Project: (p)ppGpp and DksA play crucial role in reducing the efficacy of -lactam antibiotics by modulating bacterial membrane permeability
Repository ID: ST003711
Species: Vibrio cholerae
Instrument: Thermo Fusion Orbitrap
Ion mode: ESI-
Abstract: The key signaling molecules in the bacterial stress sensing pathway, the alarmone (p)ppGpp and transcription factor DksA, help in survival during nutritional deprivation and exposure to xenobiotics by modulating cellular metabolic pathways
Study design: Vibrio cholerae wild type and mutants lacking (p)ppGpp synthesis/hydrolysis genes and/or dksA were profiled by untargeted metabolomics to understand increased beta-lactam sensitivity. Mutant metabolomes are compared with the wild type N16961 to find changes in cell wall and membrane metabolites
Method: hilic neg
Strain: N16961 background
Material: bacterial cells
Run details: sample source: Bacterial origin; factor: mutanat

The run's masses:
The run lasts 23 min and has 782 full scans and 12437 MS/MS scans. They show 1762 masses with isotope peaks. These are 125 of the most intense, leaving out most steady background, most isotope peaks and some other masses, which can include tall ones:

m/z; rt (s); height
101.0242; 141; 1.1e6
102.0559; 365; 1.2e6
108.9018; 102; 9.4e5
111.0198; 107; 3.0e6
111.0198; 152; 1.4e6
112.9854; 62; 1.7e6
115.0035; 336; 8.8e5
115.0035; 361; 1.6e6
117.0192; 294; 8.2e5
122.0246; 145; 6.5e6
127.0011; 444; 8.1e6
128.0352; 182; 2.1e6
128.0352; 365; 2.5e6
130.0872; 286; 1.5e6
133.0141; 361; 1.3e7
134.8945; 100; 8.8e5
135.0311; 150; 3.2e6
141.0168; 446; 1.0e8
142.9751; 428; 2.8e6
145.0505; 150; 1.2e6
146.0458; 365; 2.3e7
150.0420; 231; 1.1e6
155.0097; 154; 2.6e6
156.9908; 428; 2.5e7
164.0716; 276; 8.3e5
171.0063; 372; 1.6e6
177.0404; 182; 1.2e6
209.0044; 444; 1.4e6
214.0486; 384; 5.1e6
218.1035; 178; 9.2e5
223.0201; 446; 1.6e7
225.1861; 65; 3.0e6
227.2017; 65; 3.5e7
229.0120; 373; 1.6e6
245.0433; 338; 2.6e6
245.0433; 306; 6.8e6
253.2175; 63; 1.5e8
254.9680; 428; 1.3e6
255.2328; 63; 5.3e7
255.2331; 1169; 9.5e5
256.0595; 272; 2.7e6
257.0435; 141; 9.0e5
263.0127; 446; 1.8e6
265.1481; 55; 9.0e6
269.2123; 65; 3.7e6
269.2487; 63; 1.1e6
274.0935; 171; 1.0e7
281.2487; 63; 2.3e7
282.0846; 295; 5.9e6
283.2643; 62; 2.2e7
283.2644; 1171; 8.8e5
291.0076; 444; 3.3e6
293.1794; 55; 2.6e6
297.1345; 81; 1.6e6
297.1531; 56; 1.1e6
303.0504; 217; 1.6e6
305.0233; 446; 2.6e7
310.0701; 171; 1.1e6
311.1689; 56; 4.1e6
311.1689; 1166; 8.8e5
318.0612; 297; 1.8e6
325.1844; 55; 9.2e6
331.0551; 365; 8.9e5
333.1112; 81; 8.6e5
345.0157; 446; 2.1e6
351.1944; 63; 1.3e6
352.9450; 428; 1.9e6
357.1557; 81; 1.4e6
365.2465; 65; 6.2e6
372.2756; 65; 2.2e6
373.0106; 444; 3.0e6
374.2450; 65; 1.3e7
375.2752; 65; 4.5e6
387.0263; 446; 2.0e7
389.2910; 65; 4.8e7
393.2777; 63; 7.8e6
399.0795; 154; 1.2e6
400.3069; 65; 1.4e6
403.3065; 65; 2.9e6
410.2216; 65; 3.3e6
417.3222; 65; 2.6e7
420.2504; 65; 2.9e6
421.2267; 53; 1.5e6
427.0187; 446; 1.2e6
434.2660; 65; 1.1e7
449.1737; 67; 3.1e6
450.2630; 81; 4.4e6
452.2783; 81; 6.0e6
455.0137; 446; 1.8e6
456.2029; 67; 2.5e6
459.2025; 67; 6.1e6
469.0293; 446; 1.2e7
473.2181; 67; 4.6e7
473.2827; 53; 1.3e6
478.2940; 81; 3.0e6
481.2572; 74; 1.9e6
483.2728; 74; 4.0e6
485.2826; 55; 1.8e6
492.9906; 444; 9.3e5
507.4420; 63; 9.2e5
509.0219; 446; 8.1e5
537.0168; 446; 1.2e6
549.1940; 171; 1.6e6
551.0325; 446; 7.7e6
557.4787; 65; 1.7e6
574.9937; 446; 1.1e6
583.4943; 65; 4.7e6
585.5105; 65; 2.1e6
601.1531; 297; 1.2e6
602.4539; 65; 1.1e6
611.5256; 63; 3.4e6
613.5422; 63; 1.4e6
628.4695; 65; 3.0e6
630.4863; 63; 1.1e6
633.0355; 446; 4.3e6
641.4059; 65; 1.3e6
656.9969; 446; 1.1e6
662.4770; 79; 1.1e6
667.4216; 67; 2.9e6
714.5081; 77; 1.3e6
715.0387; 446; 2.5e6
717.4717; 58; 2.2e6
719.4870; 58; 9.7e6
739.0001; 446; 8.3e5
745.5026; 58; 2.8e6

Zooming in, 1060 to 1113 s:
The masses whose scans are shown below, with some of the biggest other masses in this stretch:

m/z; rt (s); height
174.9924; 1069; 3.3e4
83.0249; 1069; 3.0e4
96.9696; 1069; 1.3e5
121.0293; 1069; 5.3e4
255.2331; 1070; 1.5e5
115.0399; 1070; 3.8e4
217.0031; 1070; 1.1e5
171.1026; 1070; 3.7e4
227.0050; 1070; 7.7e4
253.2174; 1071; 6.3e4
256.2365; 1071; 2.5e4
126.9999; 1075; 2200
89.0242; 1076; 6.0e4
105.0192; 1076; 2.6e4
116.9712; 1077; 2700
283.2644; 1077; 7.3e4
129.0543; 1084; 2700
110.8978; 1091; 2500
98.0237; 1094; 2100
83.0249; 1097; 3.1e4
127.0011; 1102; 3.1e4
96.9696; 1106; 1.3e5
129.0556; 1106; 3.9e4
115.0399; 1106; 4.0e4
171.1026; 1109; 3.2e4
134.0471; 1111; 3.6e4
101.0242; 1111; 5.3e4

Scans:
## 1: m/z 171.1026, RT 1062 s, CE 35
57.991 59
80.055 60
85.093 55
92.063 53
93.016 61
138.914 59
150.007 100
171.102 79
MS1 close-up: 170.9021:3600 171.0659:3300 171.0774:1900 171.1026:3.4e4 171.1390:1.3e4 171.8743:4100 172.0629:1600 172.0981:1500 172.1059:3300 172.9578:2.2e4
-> Ion formula probably C9H15O3-. Much of the strong signal is not assigned to this ion.

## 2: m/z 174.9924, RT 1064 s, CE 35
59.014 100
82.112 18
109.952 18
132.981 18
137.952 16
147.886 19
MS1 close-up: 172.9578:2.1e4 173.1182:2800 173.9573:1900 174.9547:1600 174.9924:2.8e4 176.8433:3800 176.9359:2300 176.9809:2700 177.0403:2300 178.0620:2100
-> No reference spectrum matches. Formula: undetermined. Precursor loses C2H2O to 132.981.

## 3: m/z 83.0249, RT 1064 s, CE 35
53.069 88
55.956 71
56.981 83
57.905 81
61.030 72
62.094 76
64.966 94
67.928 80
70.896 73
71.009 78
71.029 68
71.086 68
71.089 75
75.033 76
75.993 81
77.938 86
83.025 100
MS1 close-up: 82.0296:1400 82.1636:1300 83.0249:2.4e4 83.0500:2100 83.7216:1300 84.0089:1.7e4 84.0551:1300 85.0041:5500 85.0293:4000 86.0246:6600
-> Ion formula probably C3H3N2O-. A better scan would help confirm this. Much of the strong signal is not assigned to this ion.

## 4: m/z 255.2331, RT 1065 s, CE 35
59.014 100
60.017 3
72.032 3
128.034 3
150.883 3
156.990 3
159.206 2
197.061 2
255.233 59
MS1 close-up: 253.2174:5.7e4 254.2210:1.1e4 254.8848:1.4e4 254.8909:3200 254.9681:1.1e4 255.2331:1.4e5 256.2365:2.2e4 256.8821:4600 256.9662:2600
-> Ion C16H31O2-, likely [M-H]- of C16H32O2; structure open. A better scan would help confirm this.
Chance of each structure for C16H32O2 [M-H]-: Tetradecyl acetate, CCCCCCCCCCCCCCOC(C)=O, p=13% | none of these, p=87%

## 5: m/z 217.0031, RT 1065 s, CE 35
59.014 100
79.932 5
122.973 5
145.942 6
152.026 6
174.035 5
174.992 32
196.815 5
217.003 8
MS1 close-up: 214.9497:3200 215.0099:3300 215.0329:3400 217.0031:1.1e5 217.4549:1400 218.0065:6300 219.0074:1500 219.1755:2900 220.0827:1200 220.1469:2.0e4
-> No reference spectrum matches. Candidate ion formulas, none certain: C4H11O6P2- 0.19. Precursor loses C2H2O to 174.992.

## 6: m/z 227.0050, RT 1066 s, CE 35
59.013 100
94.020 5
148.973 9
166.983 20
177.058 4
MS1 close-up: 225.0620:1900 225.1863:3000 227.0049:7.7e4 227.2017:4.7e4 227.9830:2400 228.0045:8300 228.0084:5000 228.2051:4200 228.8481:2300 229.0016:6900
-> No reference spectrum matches. Formula: undetermined. Precursor loses C2H4O2 to 166.983.

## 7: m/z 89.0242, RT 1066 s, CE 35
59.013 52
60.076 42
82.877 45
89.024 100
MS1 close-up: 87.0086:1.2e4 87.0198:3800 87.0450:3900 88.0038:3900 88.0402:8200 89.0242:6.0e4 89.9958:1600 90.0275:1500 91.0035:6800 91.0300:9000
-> Ion formula C3H5O3-; adduct and structure open. May be an in-source fragment.

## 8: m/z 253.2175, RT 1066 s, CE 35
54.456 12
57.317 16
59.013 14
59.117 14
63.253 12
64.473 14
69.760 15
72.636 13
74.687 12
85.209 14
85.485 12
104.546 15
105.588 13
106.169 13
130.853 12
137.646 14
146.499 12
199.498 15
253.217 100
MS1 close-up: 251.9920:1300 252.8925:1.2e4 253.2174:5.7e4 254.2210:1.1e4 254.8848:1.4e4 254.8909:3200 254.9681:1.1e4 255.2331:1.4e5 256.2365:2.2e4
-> Ion formula C16H29O2-; adduct and structure open. A better scan would help confirm this. Much of the strong signal is not assigned to this ion.

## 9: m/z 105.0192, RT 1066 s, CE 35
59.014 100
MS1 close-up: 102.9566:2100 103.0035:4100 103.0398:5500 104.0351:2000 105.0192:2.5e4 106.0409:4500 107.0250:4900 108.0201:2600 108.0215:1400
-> Ion formula C3H5O4-; adduct and structure open. A better scan would help confirm this.

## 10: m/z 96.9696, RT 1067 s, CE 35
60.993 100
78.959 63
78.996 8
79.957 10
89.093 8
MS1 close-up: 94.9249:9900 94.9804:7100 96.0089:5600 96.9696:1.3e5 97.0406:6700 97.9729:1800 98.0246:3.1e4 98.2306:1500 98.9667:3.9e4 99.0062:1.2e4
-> Ion CH2ClO3-, likely [M-H]- of CH3ClO3; structure open. A better scan would help confirm this.
Chance of each structure: chloromethanetriol, OC(O)(O)Cl as [M-H]-, p=28% | Carbonic acid, O=C(O)O as [M+Cl]-, p=5% | dihydroxymethyl hypochlorite, OC(O)OCl as [M-H]-, p=3% | none of these, p=64%

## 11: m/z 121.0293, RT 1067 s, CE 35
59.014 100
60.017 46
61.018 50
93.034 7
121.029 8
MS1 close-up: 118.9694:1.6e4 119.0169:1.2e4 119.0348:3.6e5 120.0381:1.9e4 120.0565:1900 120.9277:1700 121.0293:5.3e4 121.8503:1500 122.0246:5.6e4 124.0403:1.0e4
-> Ion C7H5O2-, likely [M-H]- of C7H6O2; structure open.

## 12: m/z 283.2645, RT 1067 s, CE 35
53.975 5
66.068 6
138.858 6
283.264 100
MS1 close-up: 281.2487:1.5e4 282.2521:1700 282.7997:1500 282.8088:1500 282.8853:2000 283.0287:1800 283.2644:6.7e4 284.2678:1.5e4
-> Ion formula probably C18H35O2-. A better scan would help confirm this.

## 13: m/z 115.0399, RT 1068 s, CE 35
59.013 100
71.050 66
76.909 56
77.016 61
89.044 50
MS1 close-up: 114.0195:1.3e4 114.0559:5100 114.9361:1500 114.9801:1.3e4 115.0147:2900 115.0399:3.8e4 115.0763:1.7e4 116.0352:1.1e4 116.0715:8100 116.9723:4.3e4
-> Ion formula C5H7O3-; adduct and structure open. A better scan would help confirm this. Much of the strong signal is not assigned to this ion.

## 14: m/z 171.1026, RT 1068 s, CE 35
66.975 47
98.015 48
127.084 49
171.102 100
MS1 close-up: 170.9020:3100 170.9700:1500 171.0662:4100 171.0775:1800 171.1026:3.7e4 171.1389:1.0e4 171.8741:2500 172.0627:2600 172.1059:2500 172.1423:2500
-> Ion formula probably C9H15O3-. A better scan would help confirm this. Much of the strong signal is not assigned to this ion.

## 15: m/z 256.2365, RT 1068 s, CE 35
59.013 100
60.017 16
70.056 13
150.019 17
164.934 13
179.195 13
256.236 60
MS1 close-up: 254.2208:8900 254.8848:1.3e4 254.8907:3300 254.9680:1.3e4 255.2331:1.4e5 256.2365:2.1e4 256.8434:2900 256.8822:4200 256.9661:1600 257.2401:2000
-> Ion C16H31O2-, likely [M-H]- of C16H32O2; structure open. What was isolated is the M+1 isotope of that ion.

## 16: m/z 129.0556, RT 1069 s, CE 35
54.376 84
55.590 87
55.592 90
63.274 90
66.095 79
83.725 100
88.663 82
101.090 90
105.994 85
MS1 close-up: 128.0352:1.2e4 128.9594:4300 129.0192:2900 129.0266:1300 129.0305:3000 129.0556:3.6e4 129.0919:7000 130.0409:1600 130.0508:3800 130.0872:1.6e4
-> Ion formula probably C6H9O3-. A better scan would help confirm this. Much of the strong signal is not assigned to this ion.

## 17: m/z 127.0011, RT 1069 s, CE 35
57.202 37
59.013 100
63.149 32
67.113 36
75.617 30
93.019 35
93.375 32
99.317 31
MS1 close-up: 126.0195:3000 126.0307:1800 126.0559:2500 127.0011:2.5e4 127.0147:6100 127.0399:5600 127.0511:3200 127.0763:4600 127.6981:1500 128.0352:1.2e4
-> Ion formula probably C3H4NaO4-. This ion alone may not settle the call. Much of the strong signal is not assigned to this ion.

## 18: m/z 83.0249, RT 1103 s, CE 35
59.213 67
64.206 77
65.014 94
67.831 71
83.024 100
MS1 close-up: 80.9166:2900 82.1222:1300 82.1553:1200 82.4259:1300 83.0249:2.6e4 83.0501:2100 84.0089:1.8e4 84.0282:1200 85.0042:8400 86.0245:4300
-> Ion formula probably C3H3N2O-. A better scan would help confirm this.

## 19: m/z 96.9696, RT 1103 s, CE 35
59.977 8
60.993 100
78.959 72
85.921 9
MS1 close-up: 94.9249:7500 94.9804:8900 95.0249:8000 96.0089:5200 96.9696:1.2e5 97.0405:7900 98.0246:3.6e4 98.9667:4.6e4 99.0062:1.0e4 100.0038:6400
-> Ion CH2ClO3-, likely [M-H]- of CH3ClO3; structure open. A better scan would help confirm this.
Chance of each structure: chloromethanetriol, OC(O)(O)Cl as [M-H]-, p=28% | Carbonic acid, O=C(O)O as [M+Cl]-, p=9% | none of these, p=63%

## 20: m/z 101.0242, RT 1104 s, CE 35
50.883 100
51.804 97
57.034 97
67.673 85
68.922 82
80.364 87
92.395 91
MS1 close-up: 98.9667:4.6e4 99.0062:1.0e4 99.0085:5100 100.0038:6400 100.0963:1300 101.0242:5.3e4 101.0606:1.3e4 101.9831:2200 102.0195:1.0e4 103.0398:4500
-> Ion formula C4H5O3-; adduct and structure open. A better scan would help confirm this. Much of the strong signal is not assigned to this ion.

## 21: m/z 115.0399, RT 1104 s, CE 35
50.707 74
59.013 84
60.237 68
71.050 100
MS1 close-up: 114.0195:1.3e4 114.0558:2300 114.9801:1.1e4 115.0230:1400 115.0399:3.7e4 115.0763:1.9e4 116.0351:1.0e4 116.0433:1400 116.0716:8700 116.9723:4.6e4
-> Fragment formulas: 71.050 C4H7O-, 59.013 C2H3O2-. Ion C5H7O3-, likely [M-H]- of C5H8O3; structure open.
Chance of each structure for C5H8O3 [M-H]-: 3-hydroxypent-2-enoic acid, CCC(O)=CC(=O)O, p=14% | 5-oxopentanoate, O=CCCCC(=O)O, p=8% | none of these, p=78%

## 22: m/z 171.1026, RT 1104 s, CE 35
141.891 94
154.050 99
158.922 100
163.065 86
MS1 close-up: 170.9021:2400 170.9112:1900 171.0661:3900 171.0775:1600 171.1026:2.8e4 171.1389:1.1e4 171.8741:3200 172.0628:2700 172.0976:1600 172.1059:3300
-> Ion formula probably C9H15O3-. A better scan would help confirm this. Much of the strong signal is not assigned to this ion.

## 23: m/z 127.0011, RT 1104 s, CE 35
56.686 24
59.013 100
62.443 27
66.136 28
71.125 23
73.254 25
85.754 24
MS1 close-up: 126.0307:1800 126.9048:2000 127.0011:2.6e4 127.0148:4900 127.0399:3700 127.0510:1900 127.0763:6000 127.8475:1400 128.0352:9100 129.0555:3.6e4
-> Ion formula C3H4NaO4-; adduct and structure open. This ion alone may not settle the call. Much of the strong signal is not assigned to this ion.

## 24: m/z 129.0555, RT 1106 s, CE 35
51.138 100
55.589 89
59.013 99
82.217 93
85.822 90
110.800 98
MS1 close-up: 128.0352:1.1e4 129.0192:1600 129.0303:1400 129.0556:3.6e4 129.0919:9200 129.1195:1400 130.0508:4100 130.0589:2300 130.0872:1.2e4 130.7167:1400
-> Ion formula C6H9O3-; adduct and structure open. A better scan would help confirm this. Much of the strong signal is not assigned to this ion.

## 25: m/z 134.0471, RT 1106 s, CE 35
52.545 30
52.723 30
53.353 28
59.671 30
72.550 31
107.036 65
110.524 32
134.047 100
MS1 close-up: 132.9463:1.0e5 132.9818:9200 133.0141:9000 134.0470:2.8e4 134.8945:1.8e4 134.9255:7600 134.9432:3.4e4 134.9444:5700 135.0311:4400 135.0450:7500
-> Ion formula C5H4N5-; adduct and structure open. A better scan would help confirm this. Much of the strong signal is not assigned to this ion.

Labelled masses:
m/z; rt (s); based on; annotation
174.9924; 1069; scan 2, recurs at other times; unknown (perhaps background, or a peak's tail)
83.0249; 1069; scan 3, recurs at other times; tentatively C3H3N2O- (the spectrum may be mixed) (perhaps background, or a peak's tail)
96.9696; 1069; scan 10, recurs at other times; probably CH3ClO3 [M-H]- (perhaps background, or a peak's tail)
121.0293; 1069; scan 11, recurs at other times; probably C7H6O2 [M-H]- (perhaps background, or a peak's tail)
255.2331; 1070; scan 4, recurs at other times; probably C16H32O2 [M-H]- (perhaps background, or a peak's tail)
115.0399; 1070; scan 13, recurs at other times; probably C5H7O3- (the spectrum may be mixed) (perhaps background, or a peak's tail)
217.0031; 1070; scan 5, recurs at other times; unknown (perhaps background, or a peak's tail)
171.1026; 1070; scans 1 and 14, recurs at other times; tentatively C9H15O3- (the spectrum may be mixed) (perhaps background, or a peak's tail)
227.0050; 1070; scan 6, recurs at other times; unknown (perhaps background, or a peak's tail)
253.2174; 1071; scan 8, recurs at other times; probably C16H29O2- (the spectrum may be mixed) (perhaps background, or a peak's tail)
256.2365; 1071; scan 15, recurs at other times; perhaps an isotope peak of C16H31O2- (perhaps background, or a peak's tail)
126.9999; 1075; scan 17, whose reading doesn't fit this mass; unknown
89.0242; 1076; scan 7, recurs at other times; probably C3H5O3- (perhaps background, or a peak's tail)
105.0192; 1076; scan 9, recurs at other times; probably C3H5O4- (perhaps background, or a peak's tail)
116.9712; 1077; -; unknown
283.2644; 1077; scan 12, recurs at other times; tentatively C18H35O2- (perhaps background, or a peak's tail)
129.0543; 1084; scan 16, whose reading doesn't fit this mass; unknown
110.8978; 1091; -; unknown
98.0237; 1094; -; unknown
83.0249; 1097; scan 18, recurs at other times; tentatively C3H3N2O- (perhaps background, or a peak's tail)
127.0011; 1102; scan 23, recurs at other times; probably C3H4NaO4- (the spectrum may be mixed) (perhaps background, or a peak's tail)
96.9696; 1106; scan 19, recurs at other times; probably CH3ClO3 [M-H]- (perhaps background, or a peak's tail)
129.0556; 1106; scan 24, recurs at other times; probably C6H9O3- (the spectrum may be mixed) (perhaps background, or a peak's tail)
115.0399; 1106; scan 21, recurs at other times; probably C5H8O3 [M-H]- (perhaps background, or a peak's tail)
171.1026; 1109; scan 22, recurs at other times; tentatively C9H15O3- (the spectrum may be mixed) (perhaps background, or a peak's tail)
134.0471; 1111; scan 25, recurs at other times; probably C5H4N5- (the spectrum may be mixed) (perhaps background, or a peak's tail)
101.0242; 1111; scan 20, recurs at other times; probably C4H5O3- (the spectrum may be mixed) (perhaps background, or a peak's tail)